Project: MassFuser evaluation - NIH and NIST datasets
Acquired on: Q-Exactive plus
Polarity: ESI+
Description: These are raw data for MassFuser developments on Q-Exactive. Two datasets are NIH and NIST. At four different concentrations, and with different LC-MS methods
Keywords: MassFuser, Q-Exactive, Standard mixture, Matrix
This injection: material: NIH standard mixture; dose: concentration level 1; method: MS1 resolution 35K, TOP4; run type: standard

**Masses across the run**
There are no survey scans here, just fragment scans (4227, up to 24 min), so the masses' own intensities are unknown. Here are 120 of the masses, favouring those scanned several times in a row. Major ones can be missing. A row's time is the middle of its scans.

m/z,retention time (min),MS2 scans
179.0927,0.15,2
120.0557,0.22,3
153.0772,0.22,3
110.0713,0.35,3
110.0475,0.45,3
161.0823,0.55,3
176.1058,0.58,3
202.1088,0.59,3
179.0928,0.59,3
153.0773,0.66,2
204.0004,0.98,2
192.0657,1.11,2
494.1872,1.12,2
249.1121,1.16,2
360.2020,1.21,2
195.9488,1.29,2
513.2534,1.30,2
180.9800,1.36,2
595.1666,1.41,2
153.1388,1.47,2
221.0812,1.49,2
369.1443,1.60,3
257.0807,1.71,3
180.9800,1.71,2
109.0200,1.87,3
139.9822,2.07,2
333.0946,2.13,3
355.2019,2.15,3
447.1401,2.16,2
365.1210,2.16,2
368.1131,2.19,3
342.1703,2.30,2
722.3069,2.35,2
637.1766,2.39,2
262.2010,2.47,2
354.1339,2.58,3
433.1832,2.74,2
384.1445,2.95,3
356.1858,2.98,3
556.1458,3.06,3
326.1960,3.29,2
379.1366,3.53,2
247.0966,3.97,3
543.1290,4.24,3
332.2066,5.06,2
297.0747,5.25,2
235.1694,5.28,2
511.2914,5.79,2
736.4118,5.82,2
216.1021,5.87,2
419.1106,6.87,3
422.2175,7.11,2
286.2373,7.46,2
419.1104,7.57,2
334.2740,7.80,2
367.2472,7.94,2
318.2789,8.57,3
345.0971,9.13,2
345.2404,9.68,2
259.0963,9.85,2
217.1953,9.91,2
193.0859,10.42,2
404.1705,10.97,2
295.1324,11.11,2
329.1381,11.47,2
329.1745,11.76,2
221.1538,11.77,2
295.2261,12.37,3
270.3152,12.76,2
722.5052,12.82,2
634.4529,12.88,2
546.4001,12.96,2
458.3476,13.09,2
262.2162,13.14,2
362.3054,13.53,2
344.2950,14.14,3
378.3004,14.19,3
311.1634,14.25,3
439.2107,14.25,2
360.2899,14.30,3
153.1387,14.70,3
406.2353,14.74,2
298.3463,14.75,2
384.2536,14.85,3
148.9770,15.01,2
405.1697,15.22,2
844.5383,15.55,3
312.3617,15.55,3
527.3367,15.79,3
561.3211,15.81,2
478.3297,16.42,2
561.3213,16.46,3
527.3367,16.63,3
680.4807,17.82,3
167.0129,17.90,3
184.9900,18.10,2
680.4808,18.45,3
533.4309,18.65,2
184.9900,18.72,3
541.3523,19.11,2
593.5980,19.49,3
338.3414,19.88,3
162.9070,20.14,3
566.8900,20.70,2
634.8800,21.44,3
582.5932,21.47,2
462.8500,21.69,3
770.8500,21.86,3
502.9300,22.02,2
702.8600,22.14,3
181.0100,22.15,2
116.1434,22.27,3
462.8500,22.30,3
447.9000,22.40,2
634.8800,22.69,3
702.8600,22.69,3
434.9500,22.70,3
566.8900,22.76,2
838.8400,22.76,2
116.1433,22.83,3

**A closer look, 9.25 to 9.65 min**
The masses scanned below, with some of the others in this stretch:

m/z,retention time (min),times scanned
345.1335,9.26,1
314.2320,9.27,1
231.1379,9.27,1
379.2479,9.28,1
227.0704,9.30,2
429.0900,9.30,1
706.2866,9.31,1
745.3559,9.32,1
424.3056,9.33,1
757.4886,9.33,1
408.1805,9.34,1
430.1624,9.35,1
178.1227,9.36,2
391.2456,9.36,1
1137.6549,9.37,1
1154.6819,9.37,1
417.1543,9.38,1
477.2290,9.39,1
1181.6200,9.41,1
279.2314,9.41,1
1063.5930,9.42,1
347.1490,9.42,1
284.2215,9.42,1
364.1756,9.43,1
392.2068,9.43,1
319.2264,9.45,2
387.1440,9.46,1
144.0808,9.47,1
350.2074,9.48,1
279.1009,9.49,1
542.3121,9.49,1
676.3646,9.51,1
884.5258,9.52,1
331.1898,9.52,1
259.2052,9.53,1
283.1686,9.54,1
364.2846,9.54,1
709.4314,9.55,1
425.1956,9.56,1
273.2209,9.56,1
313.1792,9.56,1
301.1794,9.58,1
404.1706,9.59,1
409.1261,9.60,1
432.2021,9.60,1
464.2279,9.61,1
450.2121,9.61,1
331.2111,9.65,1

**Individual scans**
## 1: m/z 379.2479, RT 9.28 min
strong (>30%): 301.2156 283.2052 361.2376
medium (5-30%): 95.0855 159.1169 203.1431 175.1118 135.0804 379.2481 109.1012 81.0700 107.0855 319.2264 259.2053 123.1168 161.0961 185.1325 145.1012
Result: Putatively 5-[5-(acetyloxymethyl)-1,2,4a-trimethyl-7-oxo-3,4,8,8a-tetrahydro-2H-naphthalen-1-yl]-3-methylpentanoic acid (C22H34O5, [M+H]+): CC1CCC2(C)C(COC(C)=O)=CC(=O)CC2C1(C)CCC(C)CC(=O)O.
Fragment ions:
379.2481 C22H35O5+ precursor
361.2376 C22H33O4+
319.2264 C20H31O3+
301.2156 C20H29O2+
283.2052 C20H27O+
259.2053 C18H27O+
203.1431 C14H19O+
185.1325 C14H17+
175.1118 C12H15O+
161.0961 C11H13O+
159.1169 C12H15+
145.1012 C11H13+
135.0804 C9H11O+
123.1168 C9H15+
109.1012 C8H13+
107.0855 C8H11+
95.0855 C7H11+
81.0700 C6H9+

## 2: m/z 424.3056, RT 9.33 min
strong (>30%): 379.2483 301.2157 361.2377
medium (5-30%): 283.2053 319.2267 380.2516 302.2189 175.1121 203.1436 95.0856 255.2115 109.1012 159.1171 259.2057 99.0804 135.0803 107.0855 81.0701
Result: Likely formula C24H38O5 ([M+NH4]+, ion C24H42NO5+). Estimated probability 0.92.
Fragment ions:
379.2483 C22H35O5+
361.2377 C22H33O4+
319.2267 C20H31O3+
259.2057 C18H27O+
203.1436 C14H19O+
175.1121 C12H15O+
159.1171 C12H15+
135.0803 C9H11O+
109.1012 C8H13+
107.0855 C8H11+
99.0804 C6H11O+
95.0856 C7H11+
81.0701 C6H9+

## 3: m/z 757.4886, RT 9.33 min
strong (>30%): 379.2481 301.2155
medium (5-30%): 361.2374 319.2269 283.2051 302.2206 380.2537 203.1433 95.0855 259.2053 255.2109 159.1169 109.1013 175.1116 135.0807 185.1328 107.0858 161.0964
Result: Elutes with scan 1, and together they fit one molecule, C22H34O5, as [M+H]+ there and [2M+H]+ here. So this ion is probably C44H69O10+.
Fragment ions:
379.2481 C22H35O5+
361.2374 C22H33O4+
319.2269 C20H31O3+
301.2155 C20H29O2+
283.2051 C20H27O+
259.2053 C18H27O+
255.2109 C19H27+
203.1433 C14H19O+
185.1328 C14H17+
175.1116 C12H15O+
161.0964 C11H13O+
159.1169 C12H15+
135.0807 C9H11O+
109.1013 C8H13+
107.0858 C8H11+
95.0855 C7H11+

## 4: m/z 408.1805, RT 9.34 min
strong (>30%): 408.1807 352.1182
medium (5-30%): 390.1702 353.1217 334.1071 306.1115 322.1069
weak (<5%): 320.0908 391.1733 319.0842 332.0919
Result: Likely formula C24H25NO5 ([M+H]+, ion C24H26NO5+). Estimated probability 0.92.
Fragment ions:
408.1807 C24H26NO5+ precursor
390.1702 C24H24NO4+
352.1182 C20H18NO5+
334.1071 C20H16NO4+
322.1069 C19H16NO4+
320.0908 C19H14NO4+
306.1115 C19H16NO3+

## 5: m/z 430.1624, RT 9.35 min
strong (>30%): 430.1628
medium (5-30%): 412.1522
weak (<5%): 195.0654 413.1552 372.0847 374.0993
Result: Comes out with scan 4, and together they fit one molecule, C24H25NO5, as [M+H]+ there and [M+Na]+ here. That would make the ion C24H25NNaO5+.
Fragment ions:
430.1628 C24H25NNaO5+ precursor
412.1522 C24H23NNaO4+
374.0993 C20H17NNaO5+
372.0847 C20H15NNaO5+
195.0654 C10H11O4+

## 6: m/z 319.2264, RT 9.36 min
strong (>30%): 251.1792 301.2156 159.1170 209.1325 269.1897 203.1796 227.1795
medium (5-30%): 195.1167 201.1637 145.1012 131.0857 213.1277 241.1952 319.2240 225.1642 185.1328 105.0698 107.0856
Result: Composition C20H31O3+; not identified further. Estimated probability 1.00.
Fragment ions:
319.2240 C20H31O3+ precursor
301.2156 C20H29O2+
269.1897 C19H25O+
251.1792 C19H23+
241.1952 C18H25+
227.1795 C17H23+
225.1642 C17H21+
203.1796 C15H23+
201.1637 C15H21+
185.1328 C14H17+
159.1170 C12H15+
145.1012 C11H13+
131.0857 C10H11+
107.0856 C8H11+
105.0698 C8H9+

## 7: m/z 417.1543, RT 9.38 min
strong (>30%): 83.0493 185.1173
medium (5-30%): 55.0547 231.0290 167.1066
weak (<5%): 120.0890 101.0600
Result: Likely formula C22H24O8 ([M+H]+, ion C22H25O8+). Estimated probability 0.95.
Fragment ions:
231.0290 C12H7O5+
185.1173 C10H17O3+
167.1066 C10H15O2+
83.0493 C5H7O+
55.0547 C4H7+
Candidates for C22H24O8 [M+H]+, with the chance of each:
7H-Furo[3,2-g][1]benzopyran, 2-butenoic acid deriv., CC=C(C)C(=O)OC(COc1c2ccoc2c(OC)c2oc(=O)ccc12)C(C)(C)O (21%)
CC=C(C)C(=O)OC(COc1c2occc2c(OC)c2ccc(=O)oc12)C(C)(C)O (6%)
not listed (73%)

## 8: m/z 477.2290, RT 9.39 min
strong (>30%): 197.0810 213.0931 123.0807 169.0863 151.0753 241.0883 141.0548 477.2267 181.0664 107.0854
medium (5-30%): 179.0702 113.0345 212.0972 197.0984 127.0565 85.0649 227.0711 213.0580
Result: Low-mass fragments fit 141.0548 C7H9O3+, 123.0807 C8H11O+, 113.0345 C4H5N2O2+, 107.0854 C8H11+, 85.0649 C5H9O+.

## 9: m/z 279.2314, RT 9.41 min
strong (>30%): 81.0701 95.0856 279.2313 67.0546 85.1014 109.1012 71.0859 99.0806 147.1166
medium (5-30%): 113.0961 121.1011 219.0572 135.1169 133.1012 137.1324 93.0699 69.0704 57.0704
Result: Composition C18H31O2+; not identified further. Estimated probability 1.00. Class: Fatty Acyls.
Fragment ions:
279.2313 C18H31O2+ precursor
147.1166 C11H15+
137.1324 C10H17+
135.1169 C10H15+
133.1012 C10H13+
121.1011 C9H13+
113.0961 C7H13O+
109.1012 C8H13+
99.0806 C6H11O+
95.0856 C7H11+
93.0699 C7H9+
85.1014 C6H13+
81.0701 C6H9+
71.0859 C5H11+
69.0704 C5H9+
67.0546 C5H7+
57.0704 C4H9+

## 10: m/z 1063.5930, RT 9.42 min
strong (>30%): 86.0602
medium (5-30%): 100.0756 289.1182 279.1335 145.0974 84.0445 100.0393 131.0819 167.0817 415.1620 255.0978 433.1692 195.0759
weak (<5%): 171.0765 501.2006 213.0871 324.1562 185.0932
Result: Likely formula C51H82N8O16 ([M+H]+, ion C51H83N8O16+). Estimated probability 0.77.
Fragment ions:
289.1182 C15H17N2O4+
279.1335 C14H19N2O4+
255.0978 C11H15N2O5+
213.0871 C9H13N2O4+
195.0759 C9H11N2O3+
171.0765 C7H11N2O3+
167.0817 C8H11N2O2+
145.0974 C6H13N2O2+
131.0819 C5H11N2O2+
100.0756 C5H10NO+
100.0393 C4H6NO2+
86.0602 C4H8NO+
84.0445 C4H6NO+
Candidates for C51H82N8O16 [M+H]+, with the chance of each:
Pneumocandin A1, CCC(C)CC(C)CCCCCCCCC(=O)NC1CC(O)C(O)NC(=O)C2C(O)C(C)CN2C(=O)C(C(O)CC(N)=O)NC(=O)C(CC(O)c2ccc(O)cc2)NC(=O)C2CC(O)CN2C(=O)C(C(C)O)NC1=O (21%)
CCC(C)CC(C)CCCCCCCCC(=O)NC1CC(O)C(O)N=C(O)C2C(O)C(C)CN2C(=O)C(C(O)CC(N)=O)N=C(O)C(C(O)Cc2ccc(O)cc2)N=C(O)C2CC(O)CN2C(=O)C(C(C)O)N=C1O (in silico) (4%)
not listed (75%)

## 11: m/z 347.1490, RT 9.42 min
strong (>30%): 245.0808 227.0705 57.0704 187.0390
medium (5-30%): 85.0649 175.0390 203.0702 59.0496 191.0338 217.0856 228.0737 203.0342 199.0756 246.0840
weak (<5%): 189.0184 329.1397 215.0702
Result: Composition C19H23O6+; not identified further. Estimated probability 1.00.
Fragment ions:
245.0808 C14H13O4+
227.0705 C14H11O3+
217.0856 C13H13O3+
203.0702 C12H11O3+
203.0342 C11H7O4+
199.0756 C13H11O2+
191.0338 C10H7O4+
187.0390 C11H7O3+
175.0390 C10H7O3+
85.0649 C5H9O+
59.0496 C3H7O+
57.0704 C4H9+

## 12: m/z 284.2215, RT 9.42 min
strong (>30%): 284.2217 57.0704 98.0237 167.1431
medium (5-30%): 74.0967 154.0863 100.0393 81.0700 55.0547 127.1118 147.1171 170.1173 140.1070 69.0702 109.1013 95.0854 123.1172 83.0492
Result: Composition C16H30NO3+; not identified further. Estimated probability 0.94.
Fragment ions:
284.2217 C16H30NO3+ precursor
170.1173 C9H16NO2+
167.1431 C11H19O+
154.0863 C8H12NO2+
147.1171 C11H15+
140.1070 C8H14NO+
127.1118 C8H15O+
123.1172 C9H15+
109.1013 C8H13+
100.0393 C4H6NO2+
98.0237 C4H4NO2+
95.0854 C7H11+
83.0492 C5H7O+
81.0700 C6H9+
74.0967 C4H12N+
69.0702 C5H9+
57.0704 C4H9+
55.0547 C4H7+

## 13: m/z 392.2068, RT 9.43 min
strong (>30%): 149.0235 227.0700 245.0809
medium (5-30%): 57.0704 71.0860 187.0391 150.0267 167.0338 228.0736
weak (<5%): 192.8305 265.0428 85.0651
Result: Likely formula C21H26O6 ([M+NH4]+, ion C21H30NO6+). Estimated probability 0.95.
Fragment ions:
245.0809 C14H13O4+
187.0391 C11H7O3+
167.0338 C8H7O4+
149.0235 C8H5O3+
71.0860 C5H11+
57.0704 C4H9+

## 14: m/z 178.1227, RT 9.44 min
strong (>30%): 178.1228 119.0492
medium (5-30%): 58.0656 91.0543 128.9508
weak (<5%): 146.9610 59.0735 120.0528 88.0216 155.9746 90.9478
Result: Composition C11H16NO+; not identified further. Estimated probability 1.00.
Fragment ions:
178.1228 C11H16NO+ precursor
119.0492 C8H7O+
91.0543 C7H7+
58.0656 C3H8N+
Candidates for C11H16NO [M]+, with the chance of each:
(3-formylphenyl)methyl-trimethylazanium, C[N+](C)(C)Cc1cccc(C=O)c1 (34%)
(2-formylphenyl)methyl-trimethylazanium, C[N+](C)(C)Cc1ccccc1C=O (27%)
trimethyl(phenacyl)azanium, C[N+](C)(C)CC(=O)c1ccccc1 (16%)
(4-formylphenyl)methyl-trimethylazanium, C[N+](C)(C)Cc1ccc(C=O)cc1 (4%)
not listed (19%)

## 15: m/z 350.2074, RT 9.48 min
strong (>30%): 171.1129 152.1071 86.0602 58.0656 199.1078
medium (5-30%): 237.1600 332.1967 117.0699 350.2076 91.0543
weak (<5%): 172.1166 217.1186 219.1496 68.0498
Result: Composition C18H28N3O4+; not identified further. Estimated probability 1.00.
Fragment ions:
350.2076 C18H28N3O4+ precursor
332.1967 C18H26N3O3+
237.1600 C13H21N2O2+
217.1186 C9H17N2O4+
199.1078 C9H15N2O3+
171.1129 C8H15N2O2+
152.1071 C9H14NO+
117.0699 C9H9+
91.0543 C7H7+
86.0602 C4H8NO+
58.0656 C3H8N+

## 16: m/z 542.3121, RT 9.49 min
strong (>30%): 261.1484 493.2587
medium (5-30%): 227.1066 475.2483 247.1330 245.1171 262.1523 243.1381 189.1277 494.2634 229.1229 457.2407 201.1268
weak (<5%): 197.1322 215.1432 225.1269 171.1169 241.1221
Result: Likely formula C31H40O7 ([M+NH4]+, ion C31H44NO7+). Estimated probability 0.98.
Fragment ions:
493.2587 C30H37O6+
475.2483 C30H35O5+
261.1484 C16H21O3+
247.1330 C15H19O3+
245.1171 C15H17O3+
243.1381 C16H19O2+
229.1229 C15H17O2+
227.1066 C15H15O2+
225.1269 C16H17O+
215.1432 C15H19O+
201.1268 C14H17O+
197.1322 C15H17+
189.1277 C13H17O+
171.1169 C13H15+

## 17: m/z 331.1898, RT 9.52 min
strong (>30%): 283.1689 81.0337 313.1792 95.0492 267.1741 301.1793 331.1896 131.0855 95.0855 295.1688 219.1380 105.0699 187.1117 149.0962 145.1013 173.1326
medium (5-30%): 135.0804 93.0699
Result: Composition C20H27O4+; not identified further. Estimated probability 1.00.
Fragment ions:
331.1896 C20H27O4+ precursor
313.1792 C20H25O3+
301.1793 C19H25O3+
295.1688 C20H23O2+
283.1689 C19H23O2+
267.1741 C19H23O+
219.1380 C14H19O2+
187.1117 C13H15O+
173.1326 C13H17+
149.0962 C10H13O+
145.1013 C11H13+
135.0804 C9H11O+
131.0855 C10H11+
105.0699 C8H9+
95.0855 C7H11+
95.0492 C6H7O+
93.0699 C7H9+
81.0337 C5H5O+

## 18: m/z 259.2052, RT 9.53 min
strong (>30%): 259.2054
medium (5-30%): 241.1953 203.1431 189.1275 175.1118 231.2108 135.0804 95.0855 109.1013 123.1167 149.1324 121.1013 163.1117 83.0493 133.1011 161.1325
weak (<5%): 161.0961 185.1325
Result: Composition C18H27O+; not identified further. Estimated probability 1.00.
Fragment ions:
259.2054 C18H27O+ precursor
241.1953 C18H25+
231.2108 C17H27+
203.1431 C14H19O+
189.1275 C13H17O+
185.1325 C14H17+
175.1118 C12H15O+
163.1117 C11H15O+
161.1325 C12H17+
161.0961 C11H13O+
149.1324 C11H17+
135.0804 C9H11O+
133.1011 C10H13+
123.1167 C9H15+
121.1013 C9H13+
109.1013 C8H13+
95.0855 C7H11+
83.0493 C5H7O+

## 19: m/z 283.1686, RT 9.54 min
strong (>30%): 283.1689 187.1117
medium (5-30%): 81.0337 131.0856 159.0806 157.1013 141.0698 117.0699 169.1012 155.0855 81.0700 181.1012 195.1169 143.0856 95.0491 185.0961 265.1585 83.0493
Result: Composition C19H23O2+; not identified further. Estimated probability 0.99.
Fragment ions:
283.1689 C19H23O2+ precursor
265.1585 C19H21O+
195.1169 C15H15+
187.1117 C13H15O+
185.0961 C13H13O+
181.1012 C14H13+
169.1012 C13H13+
159.0806 C11H11O+
157.1013 C12H13+
155.0855 C12H11+
143.0856 C11H11+
141.0698 C11H9+
131.0856 C10H11+
117.0699 C9H9+
95.0491 C6H7O+
83.0493 C5H7O+
81.0700 C6H9+
81.0337 C5H5O+

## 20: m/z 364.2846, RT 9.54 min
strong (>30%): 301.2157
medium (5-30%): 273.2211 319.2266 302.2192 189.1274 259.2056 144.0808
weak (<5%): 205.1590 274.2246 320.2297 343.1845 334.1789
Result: Likely formula C22H34O3 ([M+NH4]+, ion C22H38NO3+). Estimated probability 0.83.
Fragment ions:
319.2266 C20H31O3+
301.2157 C20H29O2+
273.2211 C19H29O+
259.2056 C18H27O+
205.1590 C14H21O+
189.1274 C13H17O+

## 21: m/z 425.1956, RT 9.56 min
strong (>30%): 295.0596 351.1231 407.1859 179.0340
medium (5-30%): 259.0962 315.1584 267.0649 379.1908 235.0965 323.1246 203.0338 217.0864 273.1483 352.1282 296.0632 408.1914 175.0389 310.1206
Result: The ion is best explained as C25H29O6+.
Fragment ions:
407.1859 C25H27O5+
379.1908 C24H27O4+
351.1231 C21H19O5+
315.1584 C19H23O4+
295.0596 C17H11O5+
273.1483 C17H21O3+
267.0649 C16H11O4+
259.0962 C15H15O4+
235.0965 C13H15O4+
217.0864 C13H13O3+
203.0338 C11H7O4+
179.0340 C9H7O4+
175.0389 C10H7O3+

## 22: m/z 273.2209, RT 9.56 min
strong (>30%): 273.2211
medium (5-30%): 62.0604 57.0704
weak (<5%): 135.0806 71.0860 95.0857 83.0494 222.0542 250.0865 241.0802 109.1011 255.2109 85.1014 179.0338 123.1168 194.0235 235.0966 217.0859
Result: Ion formula probably C19H29O+. Estimated probability 0.80.
Fragment ions:
273.2211 C19H29O+ precursor
255.2109 C19H27+
135.0806 C9H11O+
123.1168 C9H15+
109.1011 C8H13+
95.0857 C7H11+
85.1014 C6H13+
83.0494 C5H7O+
71.0860 C5H11+
57.0704 C4H9+

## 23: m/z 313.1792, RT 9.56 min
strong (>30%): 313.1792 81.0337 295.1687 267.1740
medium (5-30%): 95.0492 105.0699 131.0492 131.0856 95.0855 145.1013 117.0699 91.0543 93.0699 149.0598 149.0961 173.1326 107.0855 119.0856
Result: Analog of 1-Naphthalenecarboxylic acid, 5-[2-(3-furanyl)ethyl]decahydro-1,4a-dimethyl-6-methylene-, (1S,4aS,5R)- (C=C1CCC2C(C)(C(=O)O)CCCC2(C)C1CCc1ccoc1); mass difference -4.0313, -H4. Ion C20H25O3+, neutral C20H24O3. Suggests four fewer hydrogens (two more double bonds or rings). The link is tentative.
Fragment ions:
313.1792 C20H25O3+ precursor
295.1687 C20H23O2+
267.1740 C19H23O+
173.1326 C13H17+
149.0961 C10H13O+
145.1013 C11H13+
131.0856 C10H11+
131.0492 C9H7O+
119.0856 C9H11+
117.0699 C9H9+
107.0855 C8H11+
105.0699 C8H9+
95.0855 C7H11+
95.0492 C6H7O+
93.0699 C7H9+
91.0543 C7H7+
81.0337 C5H5O+

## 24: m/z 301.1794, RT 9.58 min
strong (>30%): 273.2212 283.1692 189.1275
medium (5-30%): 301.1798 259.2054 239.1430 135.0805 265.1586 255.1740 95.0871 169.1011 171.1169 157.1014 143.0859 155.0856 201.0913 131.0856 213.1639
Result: Composition C19H25O3+; not identified further. Estimated probability 1.00.
Fragment ions:
301.1798 C19H25O3+ precursor
283.1692 C19H23O2+
265.1586 C19H21O+
255.1740 C18H23O+
239.1430 C17H19O+
213.1639 C16H21+
201.0913 C13H13O2+
189.1275 C13H17O+
171.1169 C13H15+
169.1011 C13H13+
157.1014 C12H13+
155.0856 C12H11+
143.0859 C11H11+
135.0805 C9H11O+
131.0856 C10H11+

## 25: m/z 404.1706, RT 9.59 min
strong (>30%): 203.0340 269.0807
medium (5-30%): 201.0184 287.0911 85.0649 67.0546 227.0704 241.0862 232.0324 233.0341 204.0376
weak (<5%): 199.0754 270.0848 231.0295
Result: [M+NH4]+ of C21H22O7. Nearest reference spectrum [3-hydroxy-3-methyl-1-(7-oxofuro[3,2-g]chromen-9-yl)oxybutan-2-yl] (Z)-2-methylbut-2-enoate, o1c(=O)ccc2cc3ccoc3c(OCC(OC(=O)C(C)=CC)C(C)(C)O)c12; the fit is partial, so an isomer is as likely.
Fragment ions:
287.0911 C16H15O5+
269.0807 C16H13O4+
241.0862 C15H13O3+
227.0704 C14H11O3+
203.0340 C11H7O4+
199.0754 C13H11O2+
85.0649 C5H9O+
67.0546 C5H7+

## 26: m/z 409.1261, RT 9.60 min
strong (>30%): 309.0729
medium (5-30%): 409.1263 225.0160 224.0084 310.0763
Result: Comes out with scan 25, and together they fit one molecule, C21H22O7, as [M+NH4]+ there and [M+Na]+ here. Going by this scan only: [M+Na]+ of C21H22O7; probably CC=C(C)C(=O)OC(COc1c2occc2cc2ccc(=O)oc12)C(C)(C)O or a near isomer. Estimated probability 0.82.
Fragment ions:
409.1263 C21H22NaO7+ precursor
309.0729 C16H14NaO5+
225.0160 C11H6NaO4+
Candidates for C21H22O7 [M+Na]+, with the chance of each:
CC=C(C)C(=O)OC(COc1c2occc2cc2ccc(=O)oc12)C(C)(C)O (14%)
CC=C(C)C(=O)OC(C)(C)C(O)COc1c2occc2cc2ccc(=O)oc12 (6%)
not listed (80%)

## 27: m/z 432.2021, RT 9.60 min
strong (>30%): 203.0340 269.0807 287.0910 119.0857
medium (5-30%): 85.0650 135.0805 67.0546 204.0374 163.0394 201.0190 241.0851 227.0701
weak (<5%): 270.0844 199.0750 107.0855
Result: Likely formula C23H26O7 ([M+NH4]+, ion C23H30NO7+). Estimated probability 0.98.
Fragment ions:
287.0910 C16H15O5+
269.0807 C16H13O4+
241.0851 C15H13O3+
227.0701 C14H11O3+
203.0340 C11H7O4+
163.0394 C9H7O3+
135.0805 C9H11O+
119.0857 C9H11+
85.0650 C5H9O+
67.0546 C5H7+

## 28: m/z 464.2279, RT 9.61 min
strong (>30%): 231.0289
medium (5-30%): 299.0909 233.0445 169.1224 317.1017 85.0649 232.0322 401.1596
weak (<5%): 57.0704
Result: Likely formula C24H30O8 ([M+NH4]+, ion C24H34NO8+). Estimated probability 0.99. Class: Coumarins and derivatives.
Fragment ions:
401.1596 C22H25O7+
317.1017 C17H17O6+
233.0445 C12H9O5+
231.0289 C12H7O5+
169.1224 C10H17O2+
85.0649 C5H9O+
Candidates for C24H30O8 [M+NH4]+, with the chance of each:
CCOC(C)(C)C(COc1c2occc2c(OC)c2ccc(=O)oc12)OC(=O)CC(C)C (in silico) (22%)
not listed (78%)

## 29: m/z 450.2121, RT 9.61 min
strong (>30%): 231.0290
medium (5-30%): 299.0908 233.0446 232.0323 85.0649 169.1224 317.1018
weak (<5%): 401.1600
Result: Likely formula C23H28O8 ([M+NH4]+, ion C23H32NO8+). Estimated probability 0.97.
Fragment ions:
317.1018 C17H17O6+
233.0446 C12H9O5+
231.0290 C12H7O5+
169.1224 C10H17O2+
85.0649 C5H9O+
Candidates for C23H28O8 [M+NH4]+, with the chance of each:
COc1c2ccoc2c(OCC(OC(=O)CC(C)C)C(C)(C)OC)c2oc(=O)ccc12 (in silico) (19%)
not listed (81%)

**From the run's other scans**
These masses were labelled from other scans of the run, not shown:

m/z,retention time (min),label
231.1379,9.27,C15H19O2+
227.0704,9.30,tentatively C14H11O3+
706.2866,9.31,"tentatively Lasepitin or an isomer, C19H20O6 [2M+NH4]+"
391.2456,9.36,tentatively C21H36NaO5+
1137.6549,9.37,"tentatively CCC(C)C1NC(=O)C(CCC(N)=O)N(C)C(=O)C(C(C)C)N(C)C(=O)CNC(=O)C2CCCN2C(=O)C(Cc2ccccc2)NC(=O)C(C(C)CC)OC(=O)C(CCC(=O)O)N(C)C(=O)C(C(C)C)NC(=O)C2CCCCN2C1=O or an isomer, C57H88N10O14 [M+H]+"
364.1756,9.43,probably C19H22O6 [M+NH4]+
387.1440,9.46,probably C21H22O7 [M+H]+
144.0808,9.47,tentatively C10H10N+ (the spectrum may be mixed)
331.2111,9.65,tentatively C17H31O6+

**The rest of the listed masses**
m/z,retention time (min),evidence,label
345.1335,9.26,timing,probably [M+H]+ of the molecule that gives 706.2866 (tentatively Lasepitin or an isomer)
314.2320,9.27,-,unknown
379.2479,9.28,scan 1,"putatively 5-[5-(acetyloxymethyl)-1,2,4a-trimethyl-7-oxo-3,4,8,8a-tetrahydro-2H-naphthalen-1-yl]-3-methylpentanoic acid, C22H34O5 [M+H]+"
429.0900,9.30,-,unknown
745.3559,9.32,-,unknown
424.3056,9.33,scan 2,probably C24H38O5 [M+NH4]+
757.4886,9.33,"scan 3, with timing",probably [2M+H]+ of the molecule that gives 379.2479 (C22H34O5)
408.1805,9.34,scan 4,probably C24H25NO5 [M+H]+
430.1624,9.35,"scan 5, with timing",probably [M+Na]+ of the molecule that gives 408.1805 (C24H25NO5)
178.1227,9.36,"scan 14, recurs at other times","C11H16NO+ (perhaps background, or a peak's tail)"
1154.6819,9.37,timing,probably [M+NH4]+ of the molecule that gives 1137.6549 (C57H88N10O14)
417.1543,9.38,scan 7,probably C22H24O8 [M+H]+
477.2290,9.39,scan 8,unknown
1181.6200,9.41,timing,probably [M+2Na-H]+ of the molecule that gives 1137.6549 (C57H88N10O14)
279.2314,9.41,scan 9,C18H31O2+
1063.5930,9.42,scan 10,probably C51H82N8O16 [M+H]+
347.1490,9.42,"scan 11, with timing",probably [M+H]+ of the molecule that gives 364.1756 (C19H22O6)
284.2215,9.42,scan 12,C16H30NO3+
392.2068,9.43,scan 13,probably C21H26O6 [M+NH4]+
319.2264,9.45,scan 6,C20H31O3+
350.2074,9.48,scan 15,C18H28N3O4+
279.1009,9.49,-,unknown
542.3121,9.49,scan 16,probably C31H40O7 [M+NH4]+
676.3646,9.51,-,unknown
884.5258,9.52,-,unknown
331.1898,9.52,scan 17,C20H27O4+
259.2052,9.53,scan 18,C18H27O+
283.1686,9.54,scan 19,C19H23O2+
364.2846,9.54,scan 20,probably C22H34O3 [M+NH4]+
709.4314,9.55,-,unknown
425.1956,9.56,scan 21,C25H29O6+
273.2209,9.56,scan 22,tentatively C19H29O+
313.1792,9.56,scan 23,C20H25O3+
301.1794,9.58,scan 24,C19H25O3+
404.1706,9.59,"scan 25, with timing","tentatively [3-hydroxy-3-methyl-1-(7-oxofuro[3,2-g]chromen-9-yl)oxybutan-2-yl] (Z)-2-methylbut-2-enoate or an isomer, C21H22O7 [M+NH4]+, though it may just be [M+NH4]+ of the molecule that gives 409.1261 (C21H22O7)"
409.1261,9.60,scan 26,"likely CC=C(C)C(=O)OC(COc1c2occc2cc2ccc(=O)oc12)C(C)(C)O or an isomer, C21H22O7 [M+Na]+"
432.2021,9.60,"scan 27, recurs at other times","probably C23H26O7 [M+NH4]+ (perhaps background, or a peak's tail)"
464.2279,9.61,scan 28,probably C24H30O8 [M+NH4]+
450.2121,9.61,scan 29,probably C23H28O8 [M+NH4]+

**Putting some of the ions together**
- At 9.28 min, 2 masses probably come from one molecule, putatively 5-[5-(acetyloxymethyl)-1,2,4a-trimethyl-7-oxo-3,4,8,8a-tetrahydro-2H-naphthalen-1-yl]-3-methylpentanoic acid (C22H34O5): 379.2479 [M+H]+ and 757.4886 [2M+H]+.
- At 9.31 min, 2 masses probably come from one molecule, tentatively Lasepitin or an isomer (C19H20O6): 706.2866 [2M+NH4]+ and 345.1335 [M+H]+.
- At 9.34 min, 2 masses probably come from one molecule, C24H25NO5: 408.1805 [M+H]+ and 430.1624 [M+Na]+.
- At 9.37 min, 3 masses probably come from one molecule, tentatively CCC(C)C1NC(=O)C(CCC(N)=O)N(C)C(=O)C(C(C)C)N(C)C(=O)CNC(=O)C2CCCN2C(=O)C(Cc2ccccc2)NC(=O)C(C(C)CC)OC(=O)C(CCC(=O)O)N(C)C(=O)C(C(C)C)NC(=O)C2CCCCN2C1=O or an isomer (C57H88N10O14): 1137.6549 [M+H]+, 1154.6819 [M+NH4]+ and 1181.6200 [M+2Na-H]+.
- At 9.43 min, 2 masses probably come from one molecule, C19H22O6: 364.1756 [M+NH4]+ and 347.1490 [M+H]+.